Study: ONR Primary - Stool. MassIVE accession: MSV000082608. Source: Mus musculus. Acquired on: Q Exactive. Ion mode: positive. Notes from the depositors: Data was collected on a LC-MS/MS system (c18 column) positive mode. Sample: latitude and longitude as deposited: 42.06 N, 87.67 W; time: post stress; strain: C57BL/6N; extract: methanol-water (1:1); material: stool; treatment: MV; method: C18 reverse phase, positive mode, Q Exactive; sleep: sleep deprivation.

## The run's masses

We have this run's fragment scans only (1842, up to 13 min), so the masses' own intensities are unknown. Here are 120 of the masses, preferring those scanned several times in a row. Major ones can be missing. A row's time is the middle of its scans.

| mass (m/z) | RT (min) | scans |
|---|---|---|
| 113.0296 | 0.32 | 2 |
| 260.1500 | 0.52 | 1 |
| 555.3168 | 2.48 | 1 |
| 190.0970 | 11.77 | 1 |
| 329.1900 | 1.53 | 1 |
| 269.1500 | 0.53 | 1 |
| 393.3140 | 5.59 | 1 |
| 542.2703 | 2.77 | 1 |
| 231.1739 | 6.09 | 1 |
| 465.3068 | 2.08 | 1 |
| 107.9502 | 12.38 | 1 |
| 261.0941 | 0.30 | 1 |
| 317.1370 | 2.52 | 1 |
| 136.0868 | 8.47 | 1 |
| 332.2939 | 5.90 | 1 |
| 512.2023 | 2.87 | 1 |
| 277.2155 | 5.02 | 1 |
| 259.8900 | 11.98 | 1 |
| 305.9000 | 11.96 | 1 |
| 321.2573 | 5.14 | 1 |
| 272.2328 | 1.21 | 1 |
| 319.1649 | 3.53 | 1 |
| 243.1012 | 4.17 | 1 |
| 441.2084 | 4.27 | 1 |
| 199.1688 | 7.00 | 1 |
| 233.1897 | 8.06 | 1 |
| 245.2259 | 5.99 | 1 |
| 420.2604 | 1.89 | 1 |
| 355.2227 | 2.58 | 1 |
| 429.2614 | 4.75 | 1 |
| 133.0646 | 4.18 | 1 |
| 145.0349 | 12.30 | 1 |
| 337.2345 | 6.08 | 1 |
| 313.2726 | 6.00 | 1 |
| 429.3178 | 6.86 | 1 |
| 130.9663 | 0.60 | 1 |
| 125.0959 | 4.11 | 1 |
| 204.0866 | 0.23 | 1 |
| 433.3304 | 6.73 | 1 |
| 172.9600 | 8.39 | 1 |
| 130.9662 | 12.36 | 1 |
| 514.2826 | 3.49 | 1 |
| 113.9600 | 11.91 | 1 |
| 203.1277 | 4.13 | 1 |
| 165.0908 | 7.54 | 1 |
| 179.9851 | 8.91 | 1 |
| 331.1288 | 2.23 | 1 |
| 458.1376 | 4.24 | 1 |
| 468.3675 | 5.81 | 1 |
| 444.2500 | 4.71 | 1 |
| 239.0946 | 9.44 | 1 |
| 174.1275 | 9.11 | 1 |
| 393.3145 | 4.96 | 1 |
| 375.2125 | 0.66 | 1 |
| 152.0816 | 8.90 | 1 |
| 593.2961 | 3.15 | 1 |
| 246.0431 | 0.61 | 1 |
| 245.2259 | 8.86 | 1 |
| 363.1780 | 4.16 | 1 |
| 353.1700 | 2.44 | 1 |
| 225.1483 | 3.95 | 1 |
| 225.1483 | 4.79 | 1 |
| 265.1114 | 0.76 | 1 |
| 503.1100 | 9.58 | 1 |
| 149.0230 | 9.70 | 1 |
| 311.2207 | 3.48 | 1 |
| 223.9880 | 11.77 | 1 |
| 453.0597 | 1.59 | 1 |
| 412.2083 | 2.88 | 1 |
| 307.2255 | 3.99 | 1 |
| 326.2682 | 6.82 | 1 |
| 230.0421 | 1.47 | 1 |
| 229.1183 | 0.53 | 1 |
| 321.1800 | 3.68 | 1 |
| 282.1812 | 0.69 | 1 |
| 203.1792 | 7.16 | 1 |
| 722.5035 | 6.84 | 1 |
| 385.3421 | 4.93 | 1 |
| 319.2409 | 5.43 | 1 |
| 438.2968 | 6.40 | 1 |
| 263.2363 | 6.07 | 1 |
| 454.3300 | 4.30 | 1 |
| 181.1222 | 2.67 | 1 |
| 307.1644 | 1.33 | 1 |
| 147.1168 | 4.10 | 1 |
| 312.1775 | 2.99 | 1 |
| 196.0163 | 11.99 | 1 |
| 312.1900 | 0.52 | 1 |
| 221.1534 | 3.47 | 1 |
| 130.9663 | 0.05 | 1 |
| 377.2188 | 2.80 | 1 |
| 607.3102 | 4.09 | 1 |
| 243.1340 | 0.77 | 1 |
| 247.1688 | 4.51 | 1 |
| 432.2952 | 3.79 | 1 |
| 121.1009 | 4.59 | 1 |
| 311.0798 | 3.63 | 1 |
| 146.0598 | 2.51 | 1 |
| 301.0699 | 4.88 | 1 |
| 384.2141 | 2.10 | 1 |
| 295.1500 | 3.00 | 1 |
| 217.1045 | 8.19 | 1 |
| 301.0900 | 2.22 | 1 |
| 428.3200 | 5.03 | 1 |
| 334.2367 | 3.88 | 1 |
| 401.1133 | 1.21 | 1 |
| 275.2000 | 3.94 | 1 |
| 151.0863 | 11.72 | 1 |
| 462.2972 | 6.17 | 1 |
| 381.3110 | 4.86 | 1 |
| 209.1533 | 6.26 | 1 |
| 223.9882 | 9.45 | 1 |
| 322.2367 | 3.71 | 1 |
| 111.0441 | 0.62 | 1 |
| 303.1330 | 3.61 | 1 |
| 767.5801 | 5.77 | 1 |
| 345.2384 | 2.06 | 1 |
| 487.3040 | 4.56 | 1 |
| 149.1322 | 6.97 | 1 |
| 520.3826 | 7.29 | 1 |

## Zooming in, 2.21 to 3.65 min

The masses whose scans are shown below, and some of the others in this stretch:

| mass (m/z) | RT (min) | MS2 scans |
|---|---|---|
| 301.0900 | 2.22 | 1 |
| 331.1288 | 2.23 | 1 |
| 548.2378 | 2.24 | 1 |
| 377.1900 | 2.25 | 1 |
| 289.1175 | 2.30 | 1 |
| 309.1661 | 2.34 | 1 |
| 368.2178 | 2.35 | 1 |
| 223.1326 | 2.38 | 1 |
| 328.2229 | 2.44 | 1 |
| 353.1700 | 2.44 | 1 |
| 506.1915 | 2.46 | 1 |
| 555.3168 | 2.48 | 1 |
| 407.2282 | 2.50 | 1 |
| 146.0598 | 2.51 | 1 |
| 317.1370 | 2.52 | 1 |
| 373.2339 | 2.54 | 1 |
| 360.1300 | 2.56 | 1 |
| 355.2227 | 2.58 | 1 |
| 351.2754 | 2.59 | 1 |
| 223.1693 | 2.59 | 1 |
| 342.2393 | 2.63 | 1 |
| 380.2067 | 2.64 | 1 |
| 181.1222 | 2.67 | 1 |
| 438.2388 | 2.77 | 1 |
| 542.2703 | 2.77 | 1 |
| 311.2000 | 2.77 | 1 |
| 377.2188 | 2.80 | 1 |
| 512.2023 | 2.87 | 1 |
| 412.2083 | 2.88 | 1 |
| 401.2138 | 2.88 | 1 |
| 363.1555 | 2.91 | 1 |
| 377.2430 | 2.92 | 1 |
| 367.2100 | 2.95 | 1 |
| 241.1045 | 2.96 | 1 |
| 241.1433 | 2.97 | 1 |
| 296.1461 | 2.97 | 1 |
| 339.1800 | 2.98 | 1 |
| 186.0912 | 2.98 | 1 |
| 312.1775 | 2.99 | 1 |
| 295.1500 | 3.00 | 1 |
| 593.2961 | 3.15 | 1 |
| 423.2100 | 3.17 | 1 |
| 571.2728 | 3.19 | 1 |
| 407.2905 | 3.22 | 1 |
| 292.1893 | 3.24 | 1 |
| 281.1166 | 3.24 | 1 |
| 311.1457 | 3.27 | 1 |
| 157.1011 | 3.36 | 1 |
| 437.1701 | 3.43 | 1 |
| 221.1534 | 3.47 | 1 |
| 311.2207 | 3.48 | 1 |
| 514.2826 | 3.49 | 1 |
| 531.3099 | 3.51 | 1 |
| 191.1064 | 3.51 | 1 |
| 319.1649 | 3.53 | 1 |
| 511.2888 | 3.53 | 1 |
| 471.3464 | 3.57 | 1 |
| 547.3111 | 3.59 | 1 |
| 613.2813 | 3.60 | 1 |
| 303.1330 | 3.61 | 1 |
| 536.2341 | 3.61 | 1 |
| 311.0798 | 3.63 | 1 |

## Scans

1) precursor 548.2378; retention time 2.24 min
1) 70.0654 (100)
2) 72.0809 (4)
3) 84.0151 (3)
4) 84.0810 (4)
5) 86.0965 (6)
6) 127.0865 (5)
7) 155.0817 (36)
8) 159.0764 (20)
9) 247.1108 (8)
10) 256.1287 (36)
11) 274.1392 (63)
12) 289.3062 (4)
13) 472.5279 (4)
Best ion formula, uncertain: C22H38N5O9S+.
Assigned peaks:
m/z 70.0654 C4H8N+
m/z 72.0809 C4H10N+
m/z 84.0810 C5H10N+
m/z 86.0965 C5H12N+
m/z 127.0865 C6H11N2O+
m/z 155.0817 C7H11N2O2+
m/z 159.0764 C6H11N2O3+
m/z 256.1287 C11H18N3O4+
m/z 274.1392 C11H20N3O5+

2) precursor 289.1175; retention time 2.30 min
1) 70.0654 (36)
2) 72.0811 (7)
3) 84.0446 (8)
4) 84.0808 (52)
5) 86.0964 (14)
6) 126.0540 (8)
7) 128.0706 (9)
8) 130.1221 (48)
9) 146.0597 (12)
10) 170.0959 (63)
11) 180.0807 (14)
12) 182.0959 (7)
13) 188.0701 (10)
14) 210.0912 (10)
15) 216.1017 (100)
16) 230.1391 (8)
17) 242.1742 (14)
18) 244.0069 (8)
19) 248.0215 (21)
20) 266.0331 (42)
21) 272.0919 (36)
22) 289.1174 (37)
Likely formula C15H16N2O4 ([M+H]+, ion C15H17N2O4+).
Ranked candidates for C15H16N2O4 [M+H]+:
O=C(O)CCC1NC(C(=O)O)Cc2c1[nH]c1ccccc21: 0.26
something else: 0.74
Assigned peaks:
m/z 70.0654 C4H8N+
m/z 72.0811 C4H10N+
m/z 84.0446 C4H6NO+
m/z 84.0808 C5H10N+
m/z 86.0964 C5H12N+
m/z 126.0540 C6H8NO2+
m/z 128.0706 C6H10NO2+
m/z 146.0597 C9H8NO+
m/z 170.0959 C12H12N+
m/z 180.0807 C13H10N+
m/z 182.0959 C13H12N+
m/z 188.0701 C11H10NO2+
m/z 210.0912 C14H12NO+ (loss of CH5NO3)
m/z 216.1017 C13H14NO2+ (loss of C2H3NO2)
m/z 272.0919 C15H14NO4+ (loss of NH3)
m/z 289.1174 C15H17N2O4+ (precursor)

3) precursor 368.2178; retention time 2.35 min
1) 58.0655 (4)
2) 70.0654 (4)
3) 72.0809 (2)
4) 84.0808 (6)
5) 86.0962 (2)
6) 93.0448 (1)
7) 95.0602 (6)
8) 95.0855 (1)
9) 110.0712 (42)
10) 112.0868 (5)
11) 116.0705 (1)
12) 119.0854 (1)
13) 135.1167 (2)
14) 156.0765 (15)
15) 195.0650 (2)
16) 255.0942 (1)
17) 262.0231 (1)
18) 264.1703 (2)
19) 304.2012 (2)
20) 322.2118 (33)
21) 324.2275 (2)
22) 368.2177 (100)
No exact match. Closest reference: a known compound, CCCCCCCC(C)NC(Cc1cnc[nH]1)C(=O)O ([M+H]+ 282.2176), shifted by +86.0004 (+C3H2O3). (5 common, 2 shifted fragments) So [M+H]+ of C18H29N3O5. The formula is firmer than the structure.
Assigned peaks:
m/z 93.0448 C5H5N2+
m/z 95.0602 C5H7N2+
m/z 110.0712 C5H8N3+
m/z 112.0868 C5H10N3+
m/z 156.0765 C6H10N3O2+
m/z 322.2118 C17H28N3O3+ (loss of CH2O2)
m/z 324.2275 C17H30N3O3+ (loss of CO2)
m/z 368.2177 C18H30N3O5+ (precursor)

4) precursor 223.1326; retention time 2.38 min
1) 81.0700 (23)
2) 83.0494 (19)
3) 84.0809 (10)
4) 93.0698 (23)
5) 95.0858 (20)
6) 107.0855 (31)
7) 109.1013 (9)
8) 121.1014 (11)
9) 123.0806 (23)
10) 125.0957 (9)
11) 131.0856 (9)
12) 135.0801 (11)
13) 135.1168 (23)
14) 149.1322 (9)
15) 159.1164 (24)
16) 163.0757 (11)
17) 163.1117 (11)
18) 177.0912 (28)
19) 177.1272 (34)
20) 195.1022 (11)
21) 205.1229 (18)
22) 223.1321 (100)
Precursor ion composition C13H19O3+; no structure assigned.
Assigned peaks:
m/z 81.0700 C6H9+
m/z 83.0494 C5H7O+
m/z 93.0698 C7H9+
m/z 95.0858 C7H11+
m/z 107.0855 C8H11+
m/z 109.1013 C8H13+
m/z 121.1014 C9H13+
m/z 123.0806 C8H11O+
m/z 125.0957 C8H13O+ (loss of C5H6O2)
m/z 131.0856 C10H11+ (loss of C3H8O3)
m/z 135.0801 C9H11O+ (loss of C4H8O2)
m/z 135.1168 C10H15+ (loss of C3H4O3)
m/z 149.1322 C11H17+ (loss of C2H2O3)
m/z 159.1164 C12H15+ (loss of CH2O2 + H2O)
m/z 163.0757 C10H11O2+ (loss of C3H8O)
m/z 163.1117 C11H15O+ (loss of C2H4O2)
m/z 177.0912 C11H13O2+ (loss of C2H6O)
m/z 177.1272 C12H17O+ (loss of CH2O2)
m/z 195.1022 C11H15O3+ (loss of C2H4)
m/z 205.1229 C13H17O2+ (loss of H2O)
m/z 223.1321 C13H19O3+ (precursor)

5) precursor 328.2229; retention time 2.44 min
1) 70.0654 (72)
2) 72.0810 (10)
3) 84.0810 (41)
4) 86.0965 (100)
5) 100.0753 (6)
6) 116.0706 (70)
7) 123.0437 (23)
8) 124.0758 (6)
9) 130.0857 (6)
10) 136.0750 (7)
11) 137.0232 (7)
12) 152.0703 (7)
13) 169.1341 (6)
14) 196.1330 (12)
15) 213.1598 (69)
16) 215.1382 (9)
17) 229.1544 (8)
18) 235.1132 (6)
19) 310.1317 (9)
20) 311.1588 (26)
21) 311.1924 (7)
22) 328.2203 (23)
Likely formula C16H29N3O4 ([M+H]+, ion C16H30N3O4+). Likely class: Carboxylic acids and derivatives.
Ranked candidates for C16H29N3O4 [M+H]+:
Leu-Val-Pro, CC(C)CC(N)C(=O)NC(C(=O)N1CCCC1C(=O)O)C(C)C: 0.06
Ile-Val-Pro, CCC(C)C(N)C(=O)NC(C(=O)N1CCCC1C(=O)O)C(C)C: 0.05
something else: 0.89
Assigned peaks:
m/z 70.0654 C4H8N+
m/z 72.0810 C4H10N+
m/z 84.0810 C5H10N+
m/z 86.0965 C5H12N+
m/z 100.0753 C5H10NO+
m/z 116.0706 C5H10NO2+
m/z 123.0437 C7H7O2+
m/z 124.0758 C7H10NO+
m/z 130.0857 C6H12NO2+
m/z 136.0750 C8H10NO+
m/z 137.0232 C7H5O3+
m/z 152.0703 C8H10NO2+
m/z 169.1341 C9H17N2O+
m/z 196.1330 C11H18NO2+
m/z 213.1598 C11H21N2O2+
m/z 215.1382 C10H19N2O3+
m/z 229.1544 C11H21N2O3+ (loss of C5H9NO)
m/z 328.2203 C16H30N3O4+ (precursor)

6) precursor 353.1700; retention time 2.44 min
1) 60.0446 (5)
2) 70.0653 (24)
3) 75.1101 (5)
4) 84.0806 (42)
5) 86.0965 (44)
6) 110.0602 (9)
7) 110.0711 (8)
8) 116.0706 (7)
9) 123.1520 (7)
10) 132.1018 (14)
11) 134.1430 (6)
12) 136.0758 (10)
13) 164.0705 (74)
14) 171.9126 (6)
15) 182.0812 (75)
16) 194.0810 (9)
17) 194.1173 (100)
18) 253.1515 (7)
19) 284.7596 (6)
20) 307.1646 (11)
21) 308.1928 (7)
Best ion formula, uncertain: C17H25N2O6+.
Assigned peaks:
m/z 60.0446 C2H6NO+
m/z 70.0653 C4H8N+
m/z 84.0806 C5H10N+
m/z 86.0965 C5H12N+
m/z 110.0602 C6H8NO+
m/z 116.0706 C5H10NO2+
m/z 132.1018 C6H14NO2+
m/z 136.0758 C8H10NO+
m/z 164.0705 C9H10NO2+
m/z 182.0812 C9H12NO3+
m/z 194.0810 C10H12NO3+
m/z 194.1173 C11H16NO2+
m/z 307.1646 C16H23N2O4+ (loss of CH2O2)

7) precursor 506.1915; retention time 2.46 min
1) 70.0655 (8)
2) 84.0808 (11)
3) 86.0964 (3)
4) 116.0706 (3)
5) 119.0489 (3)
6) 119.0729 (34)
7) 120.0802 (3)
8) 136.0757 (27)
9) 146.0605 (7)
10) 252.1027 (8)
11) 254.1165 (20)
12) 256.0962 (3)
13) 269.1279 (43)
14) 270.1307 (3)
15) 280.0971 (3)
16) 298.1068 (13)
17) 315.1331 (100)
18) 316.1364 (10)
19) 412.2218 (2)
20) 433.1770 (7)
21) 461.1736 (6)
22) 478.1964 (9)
Likely formula C27H27N3O7 ([M+H]+, ion C27H28N3O7+).
Ranked candidates for C27H27N3O7 [M+H]+:
NC1Cc2ccc(O)c(c2)Oc2ccc(cc2)CC(C(=O)O)NC(=O)C(Cc2ccc(O)cc2)NC1=O (in silico): 0.14
NC1Cc2ccc(cc2)Oc2cc(ccc2O)CC(C(=O)O)N=C(O)C(Cc2ccc(O)cc2)N=C1O (in silico): 0.03
something else: 0.83
Assigned peaks:
m/z 70.0655 C4H8N+
m/z 84.0808 C5H10N+
m/z 119.0729 C8H9N+•
m/z 136.0757 C8H10NO+
m/z 146.0605 C9H8NO+
m/z 252.1027 C16H14NO2+
m/z 254.1165 C16H16NO2+
m/z 269.1279 C16H17N2O2+
m/z 298.1068 C17H16NO4+
m/z 315.1331 C17H19N2O4+
m/z 433.1770 C25H25N2O5+ (loss of C2H3NO2)
m/z 478.1964 C26H28N3O6+ (loss of CO)

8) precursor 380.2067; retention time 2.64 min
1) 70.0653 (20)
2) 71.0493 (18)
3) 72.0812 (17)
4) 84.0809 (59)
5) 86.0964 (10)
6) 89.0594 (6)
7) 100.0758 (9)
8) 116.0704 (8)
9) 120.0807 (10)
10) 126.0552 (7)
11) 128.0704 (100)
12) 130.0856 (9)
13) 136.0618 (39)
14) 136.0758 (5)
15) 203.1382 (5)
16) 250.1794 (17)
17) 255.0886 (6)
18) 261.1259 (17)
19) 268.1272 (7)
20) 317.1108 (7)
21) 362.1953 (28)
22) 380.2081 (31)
Likely formula C20H29NO6 ([M+H]+, ion C20H30NO6+).
Assigned peaks:
m/z 70.0653 C4H8N+
m/z 71.0493 C4H7O+
m/z 72.0812 C4H10N+
m/z 84.0809 C5H10N+
m/z 86.0964 C5H12N+
m/z 89.0594 C4H9O2+
m/z 100.0758 C5H10NO+
m/z 116.0704 C5H10NO2+
m/z 120.0807 C8H10N+
m/z 126.0552 C6H8NO2+
m/z 128.0704 C6H10NO2+
m/z 130.0856 C6H12NO2+
m/z 136.0758 C8H10NO+
m/z 250.1794 C15H24NO2+
m/z 261.1259 C19H17O+
m/z 362.1953 C20H28NO5+ (loss of H2O)
m/z 380.2081 C20H30NO6+ (precursor)

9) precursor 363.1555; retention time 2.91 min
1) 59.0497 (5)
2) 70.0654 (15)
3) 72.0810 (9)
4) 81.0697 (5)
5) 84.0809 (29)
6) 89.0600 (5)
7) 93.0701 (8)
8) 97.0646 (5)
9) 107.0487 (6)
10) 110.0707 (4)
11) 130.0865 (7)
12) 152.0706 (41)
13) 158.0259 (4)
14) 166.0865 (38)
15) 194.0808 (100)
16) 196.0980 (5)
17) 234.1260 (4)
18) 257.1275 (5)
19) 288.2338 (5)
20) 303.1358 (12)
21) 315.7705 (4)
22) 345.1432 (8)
Likely formula C18H22N2O6 ([M+H]+, ion C18H23N2O6+). A better scan would help confirm this.
Assigned peaks:
m/z 59.0497 C3H7O+
m/z 70.0654 C4H8N+
m/z 72.0810 C4H10N+
m/z 81.0697 C6H9+
m/z 84.0809 C5H10N+
m/z 89.0600 C4H9O2+
m/z 93.0701 C7H9+
m/z 97.0646 C6H9O+
m/z 107.0487 C7H7O+
m/z 130.0865 C6H12NO2+
m/z 152.0706 C8H10NO2+
m/z 166.0865 C9H12NO2+
m/z 194.0808 C10H12NO3+
m/z 257.1275 C15H17N2O2+
m/z 345.1432 C18H21N2O5+ (loss of H2O)

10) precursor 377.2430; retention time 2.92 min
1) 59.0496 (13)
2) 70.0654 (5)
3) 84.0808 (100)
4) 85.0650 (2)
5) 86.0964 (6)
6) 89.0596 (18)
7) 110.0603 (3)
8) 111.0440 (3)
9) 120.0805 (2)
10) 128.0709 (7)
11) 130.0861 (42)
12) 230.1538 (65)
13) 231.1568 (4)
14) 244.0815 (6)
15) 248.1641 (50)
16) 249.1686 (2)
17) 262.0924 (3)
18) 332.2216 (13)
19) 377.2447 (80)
Neutral losses: CH3NO to 332.2216. Ranked ion formulas (unconfirmed): C21H33N2O4+ 0.70. Top candidate: [M+H]+ of C21H32N2O4. Under C21H33N2O4+: assigned ions: 332.2216 C20H30NO3+, 248.1641 C15H22NO2+, 230.1538 C15H20NO+, 130.0861 C6H12NO2+, 128.0709 C6H10NO2+, 86.0964 C5H12N+, 84.0808 C5H10N+, 70.0654 C4H8N+, 59.0496 C3H7O+. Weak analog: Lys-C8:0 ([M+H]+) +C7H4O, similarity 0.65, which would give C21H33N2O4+.

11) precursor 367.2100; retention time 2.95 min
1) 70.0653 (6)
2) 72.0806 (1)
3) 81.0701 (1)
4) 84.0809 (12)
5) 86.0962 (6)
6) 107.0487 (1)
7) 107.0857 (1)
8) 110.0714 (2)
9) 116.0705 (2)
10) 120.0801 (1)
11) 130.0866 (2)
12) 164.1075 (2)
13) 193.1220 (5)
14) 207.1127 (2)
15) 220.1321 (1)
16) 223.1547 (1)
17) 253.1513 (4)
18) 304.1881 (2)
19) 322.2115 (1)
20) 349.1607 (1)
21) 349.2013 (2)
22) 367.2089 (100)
Low-mass fragments fit 164.1075 C10H14NO+, 130.0866 C6H12NO2+, 120.0801 C8H10N+, 116.0705 C5H10NO2+, 107.0857 C8H11+, 86.0962 C5H12N+, 84.0809 C5H10N+, 81.0701 C6H9+, 72.0806 C4H10N+, 70.0653 C4H8N+.

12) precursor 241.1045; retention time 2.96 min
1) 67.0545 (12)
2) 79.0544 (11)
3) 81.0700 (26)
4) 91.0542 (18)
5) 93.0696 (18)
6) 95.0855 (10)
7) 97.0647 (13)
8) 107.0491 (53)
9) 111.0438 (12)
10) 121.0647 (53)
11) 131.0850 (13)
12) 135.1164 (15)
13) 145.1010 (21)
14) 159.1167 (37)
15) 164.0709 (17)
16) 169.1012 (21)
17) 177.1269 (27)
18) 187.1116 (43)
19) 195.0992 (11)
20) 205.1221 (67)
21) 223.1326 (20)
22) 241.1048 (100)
Neutral losses: CH2O2 to 195.0992. Low-mass fragments fit 169.1012 C13H13+, 131.0850 C10H11+, 97.0647 C6H9O+, 95.0855 C7H11+, 91.0542 C7H7+, 81.0700 C6H9+, 79.0544 C6H7+, 67.0545 C5H7+.

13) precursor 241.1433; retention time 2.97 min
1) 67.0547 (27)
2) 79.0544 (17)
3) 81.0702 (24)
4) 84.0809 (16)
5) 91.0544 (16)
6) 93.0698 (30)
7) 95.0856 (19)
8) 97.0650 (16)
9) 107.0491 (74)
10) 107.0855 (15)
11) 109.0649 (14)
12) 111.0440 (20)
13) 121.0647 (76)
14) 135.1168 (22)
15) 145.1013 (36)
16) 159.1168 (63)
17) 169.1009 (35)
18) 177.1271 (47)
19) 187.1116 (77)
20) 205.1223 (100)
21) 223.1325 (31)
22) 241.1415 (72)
Neutral losses: H2O to 223.1325, 2 H2O to 205.1223, 3 H2O to 187.1116, CH2O2 + H2O to 177.1271. Low-mass fragments fit 135.1168 C10H15+, 121.0647 C8H9O+, 111.0440 C6H7O2+, 109.0649 C7H9O+, 107.0855 C8H11+, 107.0491 C7H7O+, 97.0650 C6H9O+, 95.0856 C7H11+, 93.0698 C7H9+, 91.0544 C7H7+, 84.0809 C5H10N+, 81.0702 C6H9+, 79.0544 C6H7+, 67.0547 C5H7+.

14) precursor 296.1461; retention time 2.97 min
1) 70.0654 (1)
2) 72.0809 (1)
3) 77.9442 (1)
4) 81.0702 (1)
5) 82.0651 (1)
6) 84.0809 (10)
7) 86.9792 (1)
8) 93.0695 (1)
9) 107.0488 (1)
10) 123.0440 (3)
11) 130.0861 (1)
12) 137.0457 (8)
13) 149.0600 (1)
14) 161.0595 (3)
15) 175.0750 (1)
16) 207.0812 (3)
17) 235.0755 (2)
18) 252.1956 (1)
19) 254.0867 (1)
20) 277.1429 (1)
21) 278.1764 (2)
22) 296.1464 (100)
Best ion formula, uncertain: C19H22NS+. A better scan would help confirm this.

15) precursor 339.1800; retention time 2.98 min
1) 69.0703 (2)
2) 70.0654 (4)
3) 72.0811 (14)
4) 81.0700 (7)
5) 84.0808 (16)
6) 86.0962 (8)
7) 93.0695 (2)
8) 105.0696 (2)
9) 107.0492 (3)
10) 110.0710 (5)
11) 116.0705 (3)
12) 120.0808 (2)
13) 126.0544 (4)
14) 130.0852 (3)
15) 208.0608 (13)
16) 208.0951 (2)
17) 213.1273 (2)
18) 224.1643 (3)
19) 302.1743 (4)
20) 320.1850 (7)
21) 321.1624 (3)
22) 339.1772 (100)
Low-mass fragments fit 120.0808 C8H10N+, 116.0705 C5H10NO2+, 110.0710 C5H8N3+, 107.0492 C7H7O+, 105.0696 C8H9+, 93.0695 C7H9+, 86.0962 C5H12N+, 84.0808 C5H10N+, 81.0700 C6H9+, 72.0811 C4H10N+, 70.0654 C4H8N+, 69.0703 C5H9+.

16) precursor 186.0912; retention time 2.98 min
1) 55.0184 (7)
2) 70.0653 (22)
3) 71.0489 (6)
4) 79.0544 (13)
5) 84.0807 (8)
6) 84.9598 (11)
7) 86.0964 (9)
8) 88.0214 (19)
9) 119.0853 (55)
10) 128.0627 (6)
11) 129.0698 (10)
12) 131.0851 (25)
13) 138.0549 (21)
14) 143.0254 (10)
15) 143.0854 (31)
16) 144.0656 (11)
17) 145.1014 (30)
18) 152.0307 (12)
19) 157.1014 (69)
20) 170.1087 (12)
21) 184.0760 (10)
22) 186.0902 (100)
Best ion formula, uncertain: C12H12NO+. A better scan would help confirm this.

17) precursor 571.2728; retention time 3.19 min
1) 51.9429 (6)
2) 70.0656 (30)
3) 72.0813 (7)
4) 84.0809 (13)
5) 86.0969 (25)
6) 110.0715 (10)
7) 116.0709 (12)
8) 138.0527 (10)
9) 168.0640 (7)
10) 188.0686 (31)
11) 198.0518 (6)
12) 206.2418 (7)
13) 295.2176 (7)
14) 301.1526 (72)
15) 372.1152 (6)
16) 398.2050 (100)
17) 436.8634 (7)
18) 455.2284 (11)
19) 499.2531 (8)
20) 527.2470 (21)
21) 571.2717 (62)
Best ion formula, uncertain: C27H40N4NaO8+. Another ion of the same compound would help confirm this.
Assigned peaks:
m/z 70.0656 C4H8N+
m/z 72.0813 C4H10N+
m/z 84.0809 C5H10N+
m/z 86.0969 C5H12N+
m/z 110.0715 C5H8N3+
m/z 116.0709 C5H10NO2+
m/z 138.0527 C5H9NNaO2+
m/z 188.0686 C9H11NNaO2+
m/z 198.0518 C10H9NNaO2+
m/z 295.2176 C20H27N2+
m/z 301.1526 C15H22N2NaO3+
m/z 372.1152 C16H19N3NaO6+
m/z 398.2050 C20H29N3NaO4+
m/z 455.2284 C24H31N4O5+
m/z 571.2717 C27H40N4NaO8+ (precursor)

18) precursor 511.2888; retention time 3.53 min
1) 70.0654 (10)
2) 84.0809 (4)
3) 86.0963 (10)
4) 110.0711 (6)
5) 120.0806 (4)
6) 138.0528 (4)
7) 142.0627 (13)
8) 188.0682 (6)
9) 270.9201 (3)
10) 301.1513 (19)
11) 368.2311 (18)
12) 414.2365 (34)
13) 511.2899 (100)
Likely formula C26H40N4O5 ([M+Na]+, ion C26H40N4NaO5+). Likely class: Polypeptides.
Assigned peaks:
m/z 70.0654 C4H8N+
m/z 84.0809 C5H10N+
m/z 86.0963 C5H12N+
m/z 110.0711 C5H8N3+
m/z 120.0806 C8H10N+
m/z 138.0528 C5H9NNaO2+
m/z 142.0627 C8H9NNa+
m/z 188.0682 C9H11NNaO2+
m/z 511.2899 C26H40N4NaO5+ (precursor)

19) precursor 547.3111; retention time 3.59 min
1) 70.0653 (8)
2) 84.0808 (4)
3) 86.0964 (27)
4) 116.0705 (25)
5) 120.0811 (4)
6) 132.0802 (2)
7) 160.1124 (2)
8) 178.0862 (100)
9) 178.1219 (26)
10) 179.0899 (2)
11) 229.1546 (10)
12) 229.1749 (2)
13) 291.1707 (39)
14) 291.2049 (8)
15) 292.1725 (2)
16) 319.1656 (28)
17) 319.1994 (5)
Likely formula C28H42N4O7 ([M+H]+, ion C28H43N4O7+).
Assigned peaks:
m/z 70.0653 C4H8N+
m/z 84.0808 C5H10N+
m/z 86.0964 C5H12N+
m/z 116.0705 C5H10NO2+
m/z 178.0862 C10H12NO2+
m/z 178.1219 C11H16NO+
m/z 229.1546 C11H21N2O3+
m/z 291.1707 C16H23N2O3+
m/z 319.1656 C17H23N2O4+

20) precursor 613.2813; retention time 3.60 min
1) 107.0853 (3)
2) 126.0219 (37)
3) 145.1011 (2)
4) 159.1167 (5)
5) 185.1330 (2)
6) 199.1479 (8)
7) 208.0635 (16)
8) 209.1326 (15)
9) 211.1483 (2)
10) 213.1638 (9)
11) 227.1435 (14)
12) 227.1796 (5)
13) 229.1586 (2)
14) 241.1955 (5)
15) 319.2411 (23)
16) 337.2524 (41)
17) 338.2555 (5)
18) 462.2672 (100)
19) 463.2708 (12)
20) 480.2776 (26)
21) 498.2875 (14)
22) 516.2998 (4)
Tentatively 3-Sulfocholyltaurine, CC(CCC(=O)NCCS(=O)(=O)O)C1CCC2C3C(O)CC4CC(OS(=O)(=O)O)CCC4(C)C3CC(O)C12C or a related isomer (C26H45NO10S2, [M+NH4]+). Likely class: Steroids and steroid derivatives.
Ranked candidates for C26H45NO10S2 [M+NH4]+:
3-Sulfocholyltaurine, CC(CCC(=O)NCCS(=O)(=O)O)C1CCC2C3C(O)CC4CC(OS(=O)(=O)O)CCC4(C)C3CC(O)C12C: 0.28
CC(CCC(=O)NCCS(=O)(=O)O)C1CCC2C3C(OS(=O)(=O)O)CC4CC(O)CCC4(C)C3CC(O)C12C: 0.14
CC(CCC(=O)NCCS(=O)(=O)O)C1CCC2C3C(O)CC4CC(O)CCC4(C)C3CC(OS(=O)(=O)O)C12C (in silico): 0.03
something else: 0.55
Assigned peaks:
m/z 126.0219 C2H8NO3S+
m/z 159.1167 C12H15+
m/z 199.1479 C15H19+
m/z 208.0635 C7H14NO4S+
m/z 213.1638 C16H21+
m/z 227.1435 C16H19O+
m/z 227.1796 C17H23+
m/z 241.1955 C18H25+
m/z 462.2672 C22H40NO9+
m/z 480.2776 C22H42NO10+
m/z 516.2998 C26H46NO7S+ (loss of H3NO3S)

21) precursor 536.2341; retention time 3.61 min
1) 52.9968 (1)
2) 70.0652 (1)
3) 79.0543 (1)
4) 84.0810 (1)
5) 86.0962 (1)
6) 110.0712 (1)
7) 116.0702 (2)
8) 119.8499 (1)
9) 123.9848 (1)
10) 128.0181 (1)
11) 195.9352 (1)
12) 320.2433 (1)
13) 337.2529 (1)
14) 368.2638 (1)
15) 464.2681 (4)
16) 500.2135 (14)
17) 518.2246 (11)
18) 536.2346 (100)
Best ion formula, uncertain: C24H34N5O9+.
Ranked candidates for C24H33N5O9 [M+H]+:
Cc1cc2nc3c(=O)n(CCCCCCC(=O)O)c(=O)[nH]c3nc2cc1NCC(O)C(O)C(O)C(O)CO: 0.06
Cc1cc2nc3c(=O)[nH]c(=O)nc-3n(CCCCCCC(=O)O)c2cc1NCC(O)C(O)C(O)C(O)CO: 0.05
something else: 0.89
Assigned peaks:
m/z 70.0652 C4H8N+
m/z 79.0543 C6H7+
m/z 84.0810 C5H10N+
m/z 86.0962 C5H12N+
m/z 110.0712 C5H8N3+
m/z 116.0702 C5H10NO2+
m/z 128.0181 CH6NO6+
m/z 320.2433 C17H30N5O+
m/z 500.2135 C24H30N5O7+ (loss of 2 H2O)
m/z 518.2246 C24H32N5O8+ (loss of H2O)
m/z 536.2346 C24H34N5O9+ (precursor)

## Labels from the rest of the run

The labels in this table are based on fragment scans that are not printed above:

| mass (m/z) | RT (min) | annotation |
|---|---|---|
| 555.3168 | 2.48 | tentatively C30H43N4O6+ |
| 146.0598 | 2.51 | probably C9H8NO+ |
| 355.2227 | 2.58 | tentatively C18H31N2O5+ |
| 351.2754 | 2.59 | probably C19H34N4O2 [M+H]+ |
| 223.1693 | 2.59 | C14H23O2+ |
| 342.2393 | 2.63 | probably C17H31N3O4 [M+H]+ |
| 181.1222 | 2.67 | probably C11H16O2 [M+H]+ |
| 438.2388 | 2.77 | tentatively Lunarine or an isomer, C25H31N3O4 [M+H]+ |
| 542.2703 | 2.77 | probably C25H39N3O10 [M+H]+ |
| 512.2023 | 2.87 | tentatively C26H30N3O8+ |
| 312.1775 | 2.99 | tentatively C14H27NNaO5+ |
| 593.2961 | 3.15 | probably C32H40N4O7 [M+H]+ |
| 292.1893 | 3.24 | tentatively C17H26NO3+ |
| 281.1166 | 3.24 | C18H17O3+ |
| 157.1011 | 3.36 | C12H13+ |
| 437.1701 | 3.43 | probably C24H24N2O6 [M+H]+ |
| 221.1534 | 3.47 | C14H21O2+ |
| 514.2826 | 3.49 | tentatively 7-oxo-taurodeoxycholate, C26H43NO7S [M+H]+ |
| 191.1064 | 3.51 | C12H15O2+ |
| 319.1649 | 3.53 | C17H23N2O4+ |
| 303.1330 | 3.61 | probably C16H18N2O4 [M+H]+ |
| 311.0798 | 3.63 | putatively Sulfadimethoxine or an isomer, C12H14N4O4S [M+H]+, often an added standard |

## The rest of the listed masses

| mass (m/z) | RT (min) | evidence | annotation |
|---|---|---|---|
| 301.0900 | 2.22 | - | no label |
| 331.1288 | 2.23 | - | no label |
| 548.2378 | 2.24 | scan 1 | tentatively C22H38N5O9S+ |
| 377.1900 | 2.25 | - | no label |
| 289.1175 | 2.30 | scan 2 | probably C15H16N2O4 [M+H]+ |
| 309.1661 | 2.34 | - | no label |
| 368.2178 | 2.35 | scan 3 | probably C18H29N3O5 [M+H]+ |
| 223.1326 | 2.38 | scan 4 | C13H19O3+ |
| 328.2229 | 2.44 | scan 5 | probably C16H29N3O4 [M+H]+ |
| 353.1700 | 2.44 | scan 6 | tentatively C17H25N2O6+ |
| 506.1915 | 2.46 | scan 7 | probably C27H27N3O7 [M+H]+ |
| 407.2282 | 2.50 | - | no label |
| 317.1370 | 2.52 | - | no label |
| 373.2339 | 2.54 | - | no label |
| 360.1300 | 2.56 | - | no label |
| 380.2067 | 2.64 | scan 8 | probably C20H29NO6 [M+H]+ |
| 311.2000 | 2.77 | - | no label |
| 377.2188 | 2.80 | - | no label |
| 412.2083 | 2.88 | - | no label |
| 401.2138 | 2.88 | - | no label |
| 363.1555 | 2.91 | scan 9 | probably C18H22N2O6 [M+H]+ |
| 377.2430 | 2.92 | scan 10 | no label |
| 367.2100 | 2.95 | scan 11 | no label |
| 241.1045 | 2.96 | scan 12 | no label |
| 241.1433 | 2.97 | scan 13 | no label |
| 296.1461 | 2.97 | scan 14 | tentatively C19H22NS+ |
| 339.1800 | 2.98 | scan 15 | no label |
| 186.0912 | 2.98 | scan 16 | tentatively C12H12NO+ |
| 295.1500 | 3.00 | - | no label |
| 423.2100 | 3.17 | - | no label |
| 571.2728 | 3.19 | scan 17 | tentatively C27H40N4NaO8+ |
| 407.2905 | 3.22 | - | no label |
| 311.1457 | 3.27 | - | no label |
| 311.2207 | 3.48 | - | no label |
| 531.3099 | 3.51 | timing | probably [M+NH4]+ of the molecule that gives 514.2826 (tentatively 7-oxo-taurodeoxycholate) |
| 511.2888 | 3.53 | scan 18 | probably C26H40N4O5 [M+Na]+ |
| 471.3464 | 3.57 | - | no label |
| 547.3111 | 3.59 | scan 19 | probably C28H42N4O7 [M+H]+ |
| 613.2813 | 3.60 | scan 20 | tentatively 3-Sulfocholyltaurine or an isomer, C26H45NO10S2 [M+NH4]+ |
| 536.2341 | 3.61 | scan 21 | tentatively C24H34N5O9+ |

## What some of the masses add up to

- At 3.49 min, 2 masses probably come from one molecule, tentatively 7-oxo-taurodeoxycholate (C26H43NO7S): 514.2826 [M+H]+ and 531.3099 [M+NH4]+.